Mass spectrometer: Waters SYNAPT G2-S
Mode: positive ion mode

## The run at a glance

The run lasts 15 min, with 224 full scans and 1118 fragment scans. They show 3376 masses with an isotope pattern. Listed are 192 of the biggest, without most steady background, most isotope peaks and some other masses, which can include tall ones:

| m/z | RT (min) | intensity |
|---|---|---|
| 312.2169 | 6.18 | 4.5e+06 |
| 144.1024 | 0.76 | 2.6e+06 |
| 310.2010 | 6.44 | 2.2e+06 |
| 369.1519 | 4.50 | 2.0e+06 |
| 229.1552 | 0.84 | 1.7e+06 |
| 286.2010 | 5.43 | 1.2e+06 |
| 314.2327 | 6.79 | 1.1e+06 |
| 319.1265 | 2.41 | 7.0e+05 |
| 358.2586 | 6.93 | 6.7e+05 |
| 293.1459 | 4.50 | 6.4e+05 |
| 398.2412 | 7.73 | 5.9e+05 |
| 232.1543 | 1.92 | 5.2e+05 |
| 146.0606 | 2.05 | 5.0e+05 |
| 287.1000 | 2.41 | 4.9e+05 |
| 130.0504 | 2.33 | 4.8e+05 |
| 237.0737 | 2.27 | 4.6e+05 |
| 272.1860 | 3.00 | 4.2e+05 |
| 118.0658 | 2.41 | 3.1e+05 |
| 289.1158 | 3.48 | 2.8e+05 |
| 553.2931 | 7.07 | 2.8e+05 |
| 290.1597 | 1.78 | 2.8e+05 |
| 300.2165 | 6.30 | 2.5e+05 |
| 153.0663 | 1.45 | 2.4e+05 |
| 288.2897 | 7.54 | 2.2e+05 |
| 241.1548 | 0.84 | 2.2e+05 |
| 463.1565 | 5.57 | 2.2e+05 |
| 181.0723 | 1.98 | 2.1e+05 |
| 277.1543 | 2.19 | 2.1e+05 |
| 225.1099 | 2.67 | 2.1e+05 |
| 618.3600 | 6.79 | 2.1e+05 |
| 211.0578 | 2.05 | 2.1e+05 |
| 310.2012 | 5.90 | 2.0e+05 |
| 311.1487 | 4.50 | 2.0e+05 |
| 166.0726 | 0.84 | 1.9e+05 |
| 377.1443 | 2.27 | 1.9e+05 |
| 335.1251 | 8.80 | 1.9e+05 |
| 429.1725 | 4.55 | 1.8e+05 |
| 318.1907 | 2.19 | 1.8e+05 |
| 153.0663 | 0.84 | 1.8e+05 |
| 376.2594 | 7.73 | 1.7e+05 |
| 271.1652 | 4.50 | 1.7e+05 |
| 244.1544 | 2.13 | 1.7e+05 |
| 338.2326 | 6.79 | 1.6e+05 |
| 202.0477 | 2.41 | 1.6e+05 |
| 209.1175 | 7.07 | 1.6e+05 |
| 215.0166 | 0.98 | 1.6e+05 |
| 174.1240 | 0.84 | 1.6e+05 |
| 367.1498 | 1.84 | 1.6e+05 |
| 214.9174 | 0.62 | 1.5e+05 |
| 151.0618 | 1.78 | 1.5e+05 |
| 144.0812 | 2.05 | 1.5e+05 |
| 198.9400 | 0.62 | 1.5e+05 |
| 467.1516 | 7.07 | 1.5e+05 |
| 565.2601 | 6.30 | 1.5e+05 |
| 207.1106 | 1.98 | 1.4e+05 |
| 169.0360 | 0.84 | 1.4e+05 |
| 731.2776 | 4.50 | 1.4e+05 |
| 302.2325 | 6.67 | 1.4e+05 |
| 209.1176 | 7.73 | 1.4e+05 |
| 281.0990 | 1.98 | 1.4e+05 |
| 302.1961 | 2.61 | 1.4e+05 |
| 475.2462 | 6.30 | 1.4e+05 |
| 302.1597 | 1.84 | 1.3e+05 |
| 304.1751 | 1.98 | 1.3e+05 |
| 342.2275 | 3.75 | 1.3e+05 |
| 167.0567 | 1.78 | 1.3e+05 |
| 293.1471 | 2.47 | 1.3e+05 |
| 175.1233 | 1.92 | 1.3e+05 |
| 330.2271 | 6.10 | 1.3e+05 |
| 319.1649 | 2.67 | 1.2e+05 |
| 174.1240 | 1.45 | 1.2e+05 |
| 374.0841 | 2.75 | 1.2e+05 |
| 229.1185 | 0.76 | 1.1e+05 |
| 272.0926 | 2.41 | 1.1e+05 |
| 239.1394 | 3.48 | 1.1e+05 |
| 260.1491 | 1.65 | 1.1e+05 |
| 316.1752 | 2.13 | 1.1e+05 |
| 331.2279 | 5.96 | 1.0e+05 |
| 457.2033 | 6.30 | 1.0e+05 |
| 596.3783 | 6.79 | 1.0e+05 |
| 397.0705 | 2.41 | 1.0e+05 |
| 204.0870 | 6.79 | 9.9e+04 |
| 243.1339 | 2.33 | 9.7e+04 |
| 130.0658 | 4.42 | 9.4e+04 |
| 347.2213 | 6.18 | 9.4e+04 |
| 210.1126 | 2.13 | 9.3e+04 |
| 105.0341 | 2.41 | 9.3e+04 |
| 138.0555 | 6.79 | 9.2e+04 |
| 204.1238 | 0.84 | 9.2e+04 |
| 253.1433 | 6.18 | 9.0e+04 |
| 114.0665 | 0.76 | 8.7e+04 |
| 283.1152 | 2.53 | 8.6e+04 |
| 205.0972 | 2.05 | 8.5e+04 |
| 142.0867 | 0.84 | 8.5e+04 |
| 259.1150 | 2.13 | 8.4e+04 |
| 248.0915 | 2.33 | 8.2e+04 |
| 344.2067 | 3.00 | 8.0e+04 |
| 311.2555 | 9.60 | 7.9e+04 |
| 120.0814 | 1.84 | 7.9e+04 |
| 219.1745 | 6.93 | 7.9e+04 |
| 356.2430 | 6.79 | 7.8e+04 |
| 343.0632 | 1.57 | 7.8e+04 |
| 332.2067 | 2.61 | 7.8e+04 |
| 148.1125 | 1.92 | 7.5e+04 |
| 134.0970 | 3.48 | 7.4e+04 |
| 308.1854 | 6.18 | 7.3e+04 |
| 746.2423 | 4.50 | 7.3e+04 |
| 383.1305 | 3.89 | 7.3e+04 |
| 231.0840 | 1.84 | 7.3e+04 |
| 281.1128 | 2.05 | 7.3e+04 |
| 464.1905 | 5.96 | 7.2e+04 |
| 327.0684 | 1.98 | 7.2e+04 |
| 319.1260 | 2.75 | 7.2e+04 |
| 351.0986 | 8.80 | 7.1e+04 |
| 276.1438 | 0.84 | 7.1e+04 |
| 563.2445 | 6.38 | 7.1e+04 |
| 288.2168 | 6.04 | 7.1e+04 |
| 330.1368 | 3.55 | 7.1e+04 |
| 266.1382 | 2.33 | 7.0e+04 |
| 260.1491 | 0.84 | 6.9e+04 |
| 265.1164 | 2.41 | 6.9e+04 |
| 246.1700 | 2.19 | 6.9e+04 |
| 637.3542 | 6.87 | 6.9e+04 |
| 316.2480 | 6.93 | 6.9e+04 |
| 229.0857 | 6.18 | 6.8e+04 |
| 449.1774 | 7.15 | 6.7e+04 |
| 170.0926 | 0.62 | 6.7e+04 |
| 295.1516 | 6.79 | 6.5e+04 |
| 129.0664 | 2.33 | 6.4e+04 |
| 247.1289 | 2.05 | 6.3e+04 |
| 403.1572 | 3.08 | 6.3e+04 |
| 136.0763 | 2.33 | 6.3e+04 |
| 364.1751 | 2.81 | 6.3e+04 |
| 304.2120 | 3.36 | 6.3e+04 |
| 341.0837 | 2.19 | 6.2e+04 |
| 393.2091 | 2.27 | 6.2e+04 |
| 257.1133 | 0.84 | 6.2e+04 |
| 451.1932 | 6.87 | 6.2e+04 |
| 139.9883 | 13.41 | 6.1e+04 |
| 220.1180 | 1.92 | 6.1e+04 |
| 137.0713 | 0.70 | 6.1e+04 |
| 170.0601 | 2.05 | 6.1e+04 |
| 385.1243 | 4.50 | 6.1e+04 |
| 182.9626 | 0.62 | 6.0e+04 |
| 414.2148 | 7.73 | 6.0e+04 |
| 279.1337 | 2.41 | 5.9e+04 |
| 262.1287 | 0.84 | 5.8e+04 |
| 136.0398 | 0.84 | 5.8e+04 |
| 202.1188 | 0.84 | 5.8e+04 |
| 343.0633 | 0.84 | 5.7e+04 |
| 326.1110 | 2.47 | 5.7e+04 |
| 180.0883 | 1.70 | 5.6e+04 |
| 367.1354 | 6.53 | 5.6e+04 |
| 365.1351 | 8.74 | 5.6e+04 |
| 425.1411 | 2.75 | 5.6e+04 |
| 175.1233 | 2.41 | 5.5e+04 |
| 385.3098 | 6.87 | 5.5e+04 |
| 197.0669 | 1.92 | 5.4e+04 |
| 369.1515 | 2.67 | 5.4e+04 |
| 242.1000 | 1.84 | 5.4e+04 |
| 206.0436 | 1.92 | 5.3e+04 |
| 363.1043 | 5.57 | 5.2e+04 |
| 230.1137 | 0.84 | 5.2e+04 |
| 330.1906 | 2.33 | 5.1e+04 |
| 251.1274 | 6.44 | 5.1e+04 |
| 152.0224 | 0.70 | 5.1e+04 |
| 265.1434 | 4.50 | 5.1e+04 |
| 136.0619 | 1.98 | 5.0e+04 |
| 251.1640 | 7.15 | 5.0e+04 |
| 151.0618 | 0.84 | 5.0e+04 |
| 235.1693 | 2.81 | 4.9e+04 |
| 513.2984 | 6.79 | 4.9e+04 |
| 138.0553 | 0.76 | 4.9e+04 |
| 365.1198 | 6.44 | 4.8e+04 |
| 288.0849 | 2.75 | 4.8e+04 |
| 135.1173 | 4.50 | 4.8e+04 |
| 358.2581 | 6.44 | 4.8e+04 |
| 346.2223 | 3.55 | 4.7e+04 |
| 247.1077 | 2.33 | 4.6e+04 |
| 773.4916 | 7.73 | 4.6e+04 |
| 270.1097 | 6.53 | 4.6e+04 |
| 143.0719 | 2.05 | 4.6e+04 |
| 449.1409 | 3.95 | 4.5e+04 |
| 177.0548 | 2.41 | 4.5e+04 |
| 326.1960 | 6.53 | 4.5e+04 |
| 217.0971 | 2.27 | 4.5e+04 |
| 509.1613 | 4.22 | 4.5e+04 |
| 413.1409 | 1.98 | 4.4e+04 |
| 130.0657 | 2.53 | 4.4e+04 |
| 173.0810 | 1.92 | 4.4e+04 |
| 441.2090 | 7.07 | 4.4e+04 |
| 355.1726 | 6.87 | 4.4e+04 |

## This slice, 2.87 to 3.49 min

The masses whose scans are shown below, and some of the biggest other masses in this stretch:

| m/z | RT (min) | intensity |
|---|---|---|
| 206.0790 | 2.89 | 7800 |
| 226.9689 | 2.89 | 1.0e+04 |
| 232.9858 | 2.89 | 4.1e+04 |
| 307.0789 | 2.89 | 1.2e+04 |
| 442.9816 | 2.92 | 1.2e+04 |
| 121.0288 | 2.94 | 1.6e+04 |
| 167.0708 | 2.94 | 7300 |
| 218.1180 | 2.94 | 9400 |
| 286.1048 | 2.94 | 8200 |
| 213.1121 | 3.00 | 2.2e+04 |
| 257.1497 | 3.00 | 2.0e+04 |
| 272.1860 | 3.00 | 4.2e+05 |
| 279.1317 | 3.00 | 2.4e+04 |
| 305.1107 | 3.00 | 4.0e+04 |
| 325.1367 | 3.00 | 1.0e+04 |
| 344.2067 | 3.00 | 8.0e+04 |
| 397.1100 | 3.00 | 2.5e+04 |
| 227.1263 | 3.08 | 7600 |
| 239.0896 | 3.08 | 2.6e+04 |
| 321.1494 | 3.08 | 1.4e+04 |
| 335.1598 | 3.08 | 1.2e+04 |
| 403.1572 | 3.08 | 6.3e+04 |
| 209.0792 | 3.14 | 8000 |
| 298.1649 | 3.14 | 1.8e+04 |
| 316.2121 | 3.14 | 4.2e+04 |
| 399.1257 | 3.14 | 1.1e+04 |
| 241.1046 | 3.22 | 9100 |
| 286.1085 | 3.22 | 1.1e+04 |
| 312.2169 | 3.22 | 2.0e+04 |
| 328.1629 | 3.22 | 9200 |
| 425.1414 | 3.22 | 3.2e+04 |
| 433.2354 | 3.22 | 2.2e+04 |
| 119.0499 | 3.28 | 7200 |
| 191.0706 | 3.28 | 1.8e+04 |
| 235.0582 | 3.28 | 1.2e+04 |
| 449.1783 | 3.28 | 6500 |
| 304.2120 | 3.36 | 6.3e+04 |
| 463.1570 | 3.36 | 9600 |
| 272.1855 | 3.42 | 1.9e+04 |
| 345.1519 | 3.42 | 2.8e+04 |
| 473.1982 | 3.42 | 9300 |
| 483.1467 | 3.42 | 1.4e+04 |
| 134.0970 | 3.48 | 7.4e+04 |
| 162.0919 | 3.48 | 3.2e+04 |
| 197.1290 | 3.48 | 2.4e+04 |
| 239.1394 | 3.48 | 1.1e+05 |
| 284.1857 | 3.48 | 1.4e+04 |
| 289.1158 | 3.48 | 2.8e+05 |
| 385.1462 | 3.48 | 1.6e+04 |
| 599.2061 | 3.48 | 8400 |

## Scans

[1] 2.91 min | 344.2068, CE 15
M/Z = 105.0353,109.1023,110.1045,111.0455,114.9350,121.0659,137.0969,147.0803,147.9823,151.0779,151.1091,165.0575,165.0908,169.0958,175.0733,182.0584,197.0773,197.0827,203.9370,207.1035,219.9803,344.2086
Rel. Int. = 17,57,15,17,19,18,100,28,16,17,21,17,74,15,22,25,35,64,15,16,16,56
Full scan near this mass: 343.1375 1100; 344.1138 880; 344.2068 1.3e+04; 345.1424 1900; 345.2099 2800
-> Tentatively the lipid CAR 10:2;O2 (C17H29NO6, [M+H]+). This scan alone may not settle the call.

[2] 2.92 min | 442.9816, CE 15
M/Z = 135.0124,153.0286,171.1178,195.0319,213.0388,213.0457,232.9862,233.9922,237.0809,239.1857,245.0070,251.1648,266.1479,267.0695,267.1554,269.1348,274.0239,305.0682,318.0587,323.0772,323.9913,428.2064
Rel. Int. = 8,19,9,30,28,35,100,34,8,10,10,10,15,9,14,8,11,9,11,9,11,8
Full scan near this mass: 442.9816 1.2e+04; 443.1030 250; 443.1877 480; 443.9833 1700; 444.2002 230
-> Reads as inorganic or metal-containing ion. This scan alone may not settle the call.

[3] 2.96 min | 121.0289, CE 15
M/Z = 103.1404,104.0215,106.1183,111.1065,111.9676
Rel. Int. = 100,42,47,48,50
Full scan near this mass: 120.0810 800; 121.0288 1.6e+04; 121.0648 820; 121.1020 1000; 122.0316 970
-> Ion formula probably C7H5O2+. May be an in-source fragment. Much of the strong signal is not assigned to this ion.

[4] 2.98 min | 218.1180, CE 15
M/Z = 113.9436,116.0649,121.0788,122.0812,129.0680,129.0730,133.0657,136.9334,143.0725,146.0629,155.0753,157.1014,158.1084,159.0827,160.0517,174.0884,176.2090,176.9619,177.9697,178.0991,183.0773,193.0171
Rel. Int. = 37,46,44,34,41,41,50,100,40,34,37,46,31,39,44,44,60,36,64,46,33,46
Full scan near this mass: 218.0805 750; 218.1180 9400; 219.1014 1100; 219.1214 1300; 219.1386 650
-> By mass alone: 157.1014 C12H13+. Formula: undetermined. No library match.

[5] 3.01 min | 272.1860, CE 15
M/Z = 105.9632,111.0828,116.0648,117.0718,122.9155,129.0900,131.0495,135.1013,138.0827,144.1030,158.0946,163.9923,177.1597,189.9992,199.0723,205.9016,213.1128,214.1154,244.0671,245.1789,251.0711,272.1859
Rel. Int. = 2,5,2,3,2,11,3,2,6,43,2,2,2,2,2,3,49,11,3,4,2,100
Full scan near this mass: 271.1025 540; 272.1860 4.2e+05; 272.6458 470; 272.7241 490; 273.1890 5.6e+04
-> Neutral losses: C3H9N to 213.1128. Ion formula probably C14H26NO4+. Likely class: Fatty Acyls.

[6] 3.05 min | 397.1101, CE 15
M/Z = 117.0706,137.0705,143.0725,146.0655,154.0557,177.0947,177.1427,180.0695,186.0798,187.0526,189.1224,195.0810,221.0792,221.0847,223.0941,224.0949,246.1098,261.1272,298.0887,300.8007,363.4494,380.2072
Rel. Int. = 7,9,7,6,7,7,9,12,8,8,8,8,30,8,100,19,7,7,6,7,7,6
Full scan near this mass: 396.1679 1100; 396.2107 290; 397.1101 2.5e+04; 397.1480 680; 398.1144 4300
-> Neutral losses: C6H8O6 to 221.0792. By mass alone: 117.0706 C9H9+. Formula: undetermined. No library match.

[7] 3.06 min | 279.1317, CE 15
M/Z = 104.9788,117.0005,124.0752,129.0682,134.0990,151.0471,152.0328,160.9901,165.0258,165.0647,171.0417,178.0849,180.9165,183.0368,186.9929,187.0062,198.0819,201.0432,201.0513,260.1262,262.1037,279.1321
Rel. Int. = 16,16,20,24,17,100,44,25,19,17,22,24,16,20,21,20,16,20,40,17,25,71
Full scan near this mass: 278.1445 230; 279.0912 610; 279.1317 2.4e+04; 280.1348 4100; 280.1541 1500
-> C12H20N2NaO4+; most likely C12H20N2O4 as [M+Na]+. No structure assigned. Likely class: Carboxylic acids and derivatives. This scan alone may not settle the call.
Candidates for C12H20N2O4 [M+Na]+, with the chance of each:
- C=CCCCCC(=O)NC(CCC(N)=O)C(=O)O (in silico), p=0.16
- N(2)-[(2E)-3-methylhex-2-enoyl]-glutamine, CCCC(C)=CC(=O)NC(CCC(N)=O)C(=O)O, p=0.05
- other, p=0.79

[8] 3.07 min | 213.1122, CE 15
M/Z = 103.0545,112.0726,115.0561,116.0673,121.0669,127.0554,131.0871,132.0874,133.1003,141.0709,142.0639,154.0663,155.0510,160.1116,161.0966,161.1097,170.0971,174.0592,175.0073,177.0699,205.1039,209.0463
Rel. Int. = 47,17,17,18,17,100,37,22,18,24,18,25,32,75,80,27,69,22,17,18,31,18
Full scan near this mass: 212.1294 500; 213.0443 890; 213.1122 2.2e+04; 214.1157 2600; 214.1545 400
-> Appears at about the same time as scan 5, whose fragments include this mass, so it may be a piece broken off in the ion source. Without that clue: Ion formula probably C11H17O4+. This scan alone may not settle the call. Much of the strong signal is not assigned to this ion.

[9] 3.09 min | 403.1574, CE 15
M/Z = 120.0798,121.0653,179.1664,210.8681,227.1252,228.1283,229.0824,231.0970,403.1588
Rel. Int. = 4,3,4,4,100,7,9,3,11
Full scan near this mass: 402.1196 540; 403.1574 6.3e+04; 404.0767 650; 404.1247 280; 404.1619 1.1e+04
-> Neutral losses: C6H8O6 to 227.1252. Ion formula probably C16H28NaO10+.

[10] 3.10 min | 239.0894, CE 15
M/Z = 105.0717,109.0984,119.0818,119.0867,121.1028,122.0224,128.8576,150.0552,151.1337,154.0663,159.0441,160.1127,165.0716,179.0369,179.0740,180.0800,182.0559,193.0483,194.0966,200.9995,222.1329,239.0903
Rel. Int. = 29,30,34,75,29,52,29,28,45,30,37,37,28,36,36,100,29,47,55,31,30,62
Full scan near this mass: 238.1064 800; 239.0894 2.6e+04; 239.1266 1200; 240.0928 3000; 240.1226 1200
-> Neutral losses: C2H6O to 193.0483. Formula: undetermined. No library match.

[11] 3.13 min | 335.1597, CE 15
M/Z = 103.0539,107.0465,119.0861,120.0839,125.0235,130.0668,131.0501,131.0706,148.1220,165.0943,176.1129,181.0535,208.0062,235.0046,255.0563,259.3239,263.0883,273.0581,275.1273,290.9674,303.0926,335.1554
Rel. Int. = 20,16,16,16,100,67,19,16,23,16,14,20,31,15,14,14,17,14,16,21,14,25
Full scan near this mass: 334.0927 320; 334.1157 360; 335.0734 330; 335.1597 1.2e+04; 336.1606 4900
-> By mass alone: 119.0861 C9H11+. Formula: undetermined. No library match.

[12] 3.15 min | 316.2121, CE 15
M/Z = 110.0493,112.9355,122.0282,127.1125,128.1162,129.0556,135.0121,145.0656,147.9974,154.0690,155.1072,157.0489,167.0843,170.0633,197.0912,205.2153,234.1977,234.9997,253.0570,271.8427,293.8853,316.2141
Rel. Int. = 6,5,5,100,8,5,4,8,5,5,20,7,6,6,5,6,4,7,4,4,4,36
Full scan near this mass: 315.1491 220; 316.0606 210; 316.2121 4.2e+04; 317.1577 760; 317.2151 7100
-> Peaks explained: 167.0843 C13H11+, 157.0489 C7H9O4+, 155.1072 C9H15O2+, 145.0656 C10H9O+, 129.0556 C6H9O3+, 127.1125 C8H15O+. Ion formula probably C16H30NO5+.

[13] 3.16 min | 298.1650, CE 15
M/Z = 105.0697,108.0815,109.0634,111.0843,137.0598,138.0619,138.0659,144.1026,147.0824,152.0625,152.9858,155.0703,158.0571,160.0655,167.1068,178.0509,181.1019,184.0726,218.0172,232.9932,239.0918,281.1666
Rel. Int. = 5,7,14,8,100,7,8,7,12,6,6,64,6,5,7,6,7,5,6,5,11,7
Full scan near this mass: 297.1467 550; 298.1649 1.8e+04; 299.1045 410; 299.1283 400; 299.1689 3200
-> Neutral losses: C3H9N to 239.0918. Fragment formulas: 239.0918 C12H15O5+, 167.1068 C10H15O2+, 155.0703 C8H11O3+, 144.1026 C7H14NO2+, 137.0598 C8H9O2+, 108.0815 C7H10N+. Ion formula probably C15H24NO5+.

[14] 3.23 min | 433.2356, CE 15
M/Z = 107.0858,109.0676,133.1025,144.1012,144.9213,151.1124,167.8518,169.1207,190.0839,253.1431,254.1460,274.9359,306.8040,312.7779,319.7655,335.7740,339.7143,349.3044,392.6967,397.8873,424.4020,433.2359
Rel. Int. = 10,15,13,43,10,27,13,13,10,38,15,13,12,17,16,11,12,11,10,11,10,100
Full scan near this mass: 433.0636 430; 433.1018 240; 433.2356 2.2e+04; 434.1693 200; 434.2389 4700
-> Ion formula probably C20H37N2O6S+. This scan alone may not settle the call.

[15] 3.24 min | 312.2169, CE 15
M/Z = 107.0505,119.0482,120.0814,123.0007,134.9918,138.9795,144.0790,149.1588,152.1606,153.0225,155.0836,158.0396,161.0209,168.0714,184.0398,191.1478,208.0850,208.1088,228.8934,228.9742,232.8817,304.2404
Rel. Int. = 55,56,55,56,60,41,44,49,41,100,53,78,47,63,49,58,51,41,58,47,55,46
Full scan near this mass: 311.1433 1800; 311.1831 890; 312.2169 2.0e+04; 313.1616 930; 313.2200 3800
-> Fragments: 120.0814 C8H10N+, 119.0482 C8H7O+, 107.0505 C7H7O+. Ion formula probably C17H30NO4+. Much of the strong signal is not assigned to this ion.

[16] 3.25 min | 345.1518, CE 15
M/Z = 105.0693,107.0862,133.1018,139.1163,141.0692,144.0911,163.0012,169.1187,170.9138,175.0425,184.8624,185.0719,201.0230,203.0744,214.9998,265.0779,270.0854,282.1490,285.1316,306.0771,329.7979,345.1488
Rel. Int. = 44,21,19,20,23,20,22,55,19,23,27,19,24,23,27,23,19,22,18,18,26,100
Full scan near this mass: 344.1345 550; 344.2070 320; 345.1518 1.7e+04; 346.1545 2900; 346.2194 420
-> Neutral losses: C2H4O2 to 285.1316, C6H8O6 to 169.1187. By mass alone: 133.1018 C10H13+, 107.0862 C8H11+. Formula: undetermined. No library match.

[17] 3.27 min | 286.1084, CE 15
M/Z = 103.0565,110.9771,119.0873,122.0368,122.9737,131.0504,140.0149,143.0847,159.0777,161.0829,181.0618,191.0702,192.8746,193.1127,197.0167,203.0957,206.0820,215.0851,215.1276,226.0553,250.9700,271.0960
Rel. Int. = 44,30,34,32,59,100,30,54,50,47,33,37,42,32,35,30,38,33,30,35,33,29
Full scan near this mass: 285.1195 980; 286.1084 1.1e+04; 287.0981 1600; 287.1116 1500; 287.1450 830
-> Formula candidates: C13H20NO4S+ 0.15. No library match.

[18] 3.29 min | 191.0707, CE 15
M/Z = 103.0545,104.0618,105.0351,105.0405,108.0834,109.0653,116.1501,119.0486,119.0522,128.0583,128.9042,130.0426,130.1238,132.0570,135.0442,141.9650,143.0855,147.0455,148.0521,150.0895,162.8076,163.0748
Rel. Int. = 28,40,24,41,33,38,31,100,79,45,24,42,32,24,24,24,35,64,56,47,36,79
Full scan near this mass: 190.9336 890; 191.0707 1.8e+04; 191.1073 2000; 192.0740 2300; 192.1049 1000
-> Assigned ions: 163.0748 C10H11O2+, 119.0486 C8H7O+. Ion formula probably C11H11O3+. Much of the strong signal is not assigned to this ion.

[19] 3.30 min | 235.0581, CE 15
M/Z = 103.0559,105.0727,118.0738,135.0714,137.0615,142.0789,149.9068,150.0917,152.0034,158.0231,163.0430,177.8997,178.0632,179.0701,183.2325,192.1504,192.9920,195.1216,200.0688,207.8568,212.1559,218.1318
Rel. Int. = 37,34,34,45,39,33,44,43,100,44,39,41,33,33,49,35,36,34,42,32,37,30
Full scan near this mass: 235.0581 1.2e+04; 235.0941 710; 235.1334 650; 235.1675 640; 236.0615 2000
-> Formula: undetermined. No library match.

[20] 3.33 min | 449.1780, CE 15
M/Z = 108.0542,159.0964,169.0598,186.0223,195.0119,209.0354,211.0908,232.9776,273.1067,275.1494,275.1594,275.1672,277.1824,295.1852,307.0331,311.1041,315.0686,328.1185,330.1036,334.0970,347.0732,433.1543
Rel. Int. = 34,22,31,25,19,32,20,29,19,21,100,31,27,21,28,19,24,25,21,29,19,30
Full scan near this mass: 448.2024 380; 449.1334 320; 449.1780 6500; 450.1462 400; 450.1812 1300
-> Ion formula C21H30NaO9+; adduct and structure open. This scan alone may not settle the call. Much of the strong signal is not assigned to this ion.

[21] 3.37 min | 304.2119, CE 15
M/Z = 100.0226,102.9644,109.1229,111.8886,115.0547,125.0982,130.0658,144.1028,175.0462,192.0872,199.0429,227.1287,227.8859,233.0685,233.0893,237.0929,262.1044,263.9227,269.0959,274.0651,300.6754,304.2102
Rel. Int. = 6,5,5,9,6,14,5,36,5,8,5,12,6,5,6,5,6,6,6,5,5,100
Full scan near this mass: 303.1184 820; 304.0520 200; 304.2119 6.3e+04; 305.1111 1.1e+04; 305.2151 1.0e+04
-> By mass alone: 130.0658 C9H8N+, 115.0547 C9H7+. Formula: undetermined. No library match.

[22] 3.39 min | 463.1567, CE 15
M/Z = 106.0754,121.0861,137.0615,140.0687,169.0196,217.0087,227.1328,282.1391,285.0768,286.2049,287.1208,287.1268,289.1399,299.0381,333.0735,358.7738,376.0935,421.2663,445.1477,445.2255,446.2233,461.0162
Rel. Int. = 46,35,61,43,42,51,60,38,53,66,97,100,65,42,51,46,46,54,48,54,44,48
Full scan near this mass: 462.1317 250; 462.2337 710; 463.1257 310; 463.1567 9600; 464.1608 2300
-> Neutral losses: H2O to 445.1477, C6H8O6 to 287.1268. Ion formula C21H28NaO10+; adduct and structure open. This scan alone may not settle the call.

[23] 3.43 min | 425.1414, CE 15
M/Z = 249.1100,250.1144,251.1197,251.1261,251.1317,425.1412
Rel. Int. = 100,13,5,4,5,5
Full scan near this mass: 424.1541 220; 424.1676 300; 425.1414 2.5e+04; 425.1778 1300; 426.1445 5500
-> Neutral losses: C6H8O6 to 249.1100. Formula candidates: C16H29N2O7S2+ 0.11. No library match.

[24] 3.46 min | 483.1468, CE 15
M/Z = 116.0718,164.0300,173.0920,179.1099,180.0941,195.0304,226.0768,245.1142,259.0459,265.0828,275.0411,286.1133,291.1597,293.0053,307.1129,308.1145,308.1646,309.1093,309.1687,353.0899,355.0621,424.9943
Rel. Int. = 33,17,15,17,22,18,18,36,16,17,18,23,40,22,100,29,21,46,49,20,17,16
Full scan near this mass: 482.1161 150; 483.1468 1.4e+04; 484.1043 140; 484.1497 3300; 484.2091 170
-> Neutral losses: C6H8O6 to 307.1129. Ion formula probably C20H28NaO12+. This scan alone may not settle the call.

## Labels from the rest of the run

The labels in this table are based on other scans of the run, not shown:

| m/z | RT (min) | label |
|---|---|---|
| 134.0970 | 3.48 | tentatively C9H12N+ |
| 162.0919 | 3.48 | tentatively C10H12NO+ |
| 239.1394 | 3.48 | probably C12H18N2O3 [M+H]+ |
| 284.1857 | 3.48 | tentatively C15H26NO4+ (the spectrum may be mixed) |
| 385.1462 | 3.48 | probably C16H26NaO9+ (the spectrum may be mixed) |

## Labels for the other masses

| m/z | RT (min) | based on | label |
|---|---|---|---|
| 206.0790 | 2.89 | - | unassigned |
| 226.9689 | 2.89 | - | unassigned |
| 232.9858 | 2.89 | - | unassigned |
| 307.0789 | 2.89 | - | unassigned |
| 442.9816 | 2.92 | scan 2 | probably an inorganic or metal-containing ion |
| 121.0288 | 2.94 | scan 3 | tentatively C7H5O2+ (the spectrum may be mixed) |
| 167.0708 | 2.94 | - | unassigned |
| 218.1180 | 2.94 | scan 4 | unassigned |
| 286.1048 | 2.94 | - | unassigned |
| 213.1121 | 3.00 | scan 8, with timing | C11H17O4+, probably an in-source fragment of the molecule that gives 272.1860 (tentatively C14H26NO4+) |
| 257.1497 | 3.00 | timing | probably [M+H]+ of the molecule that gives 279.1317 (C12H20N2O4) |
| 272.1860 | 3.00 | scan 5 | tentatively C14H26NO4+ |
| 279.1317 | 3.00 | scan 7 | probably C12H20N2O4 [M+Na]+ |
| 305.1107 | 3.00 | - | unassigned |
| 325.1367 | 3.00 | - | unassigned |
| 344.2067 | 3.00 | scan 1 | tentatively CAR 10:2;O2, C17H29NO6 [M+H]+ |
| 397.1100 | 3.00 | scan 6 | unassigned |
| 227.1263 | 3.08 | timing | probably an in-source fragment of the molecule that gives 403.1572 (tentatively C16H28NaO10+) |
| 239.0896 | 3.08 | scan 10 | unassigned |
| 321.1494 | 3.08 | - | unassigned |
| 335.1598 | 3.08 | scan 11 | unassigned |
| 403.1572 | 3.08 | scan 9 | tentatively C16H28NaO10+ |
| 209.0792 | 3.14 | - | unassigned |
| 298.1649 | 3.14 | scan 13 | tentatively C15H24NO5+ |
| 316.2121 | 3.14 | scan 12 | tentatively C16H30NO5+ |
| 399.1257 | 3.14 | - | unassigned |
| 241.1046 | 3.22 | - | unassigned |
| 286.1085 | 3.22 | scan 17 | unassigned |
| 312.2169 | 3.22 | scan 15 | tentatively C17H30NO4+ (the spectrum may be mixed) |
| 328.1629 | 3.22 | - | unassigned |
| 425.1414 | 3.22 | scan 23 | unassigned |
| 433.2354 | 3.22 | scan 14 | tentatively C20H37N2O6S+ |
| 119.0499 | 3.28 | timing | probably an in-source fragment of the molecule that gives 191.0706 (tentatively C11H11O3+) |
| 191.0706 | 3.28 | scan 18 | tentatively C11H11O3+ (the spectrum may be mixed) |
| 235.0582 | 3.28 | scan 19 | unassigned |
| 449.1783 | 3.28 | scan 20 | probably C21H30NaO9+ (the spectrum may be mixed) |
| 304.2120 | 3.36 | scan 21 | unassigned |
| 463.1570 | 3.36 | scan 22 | probably C21H28NaO10+ |
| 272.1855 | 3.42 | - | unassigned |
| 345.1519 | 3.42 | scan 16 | unassigned |
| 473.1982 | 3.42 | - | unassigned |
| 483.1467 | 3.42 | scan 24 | tentatively C20H28NaO12+ |
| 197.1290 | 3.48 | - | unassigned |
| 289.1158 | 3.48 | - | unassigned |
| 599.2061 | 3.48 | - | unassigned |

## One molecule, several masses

- At 3.00 min, 2 masses probably come from one molecule, C12H20N2O4: 279.1317 [M+Na]+ and 257.1497 [M+H]+.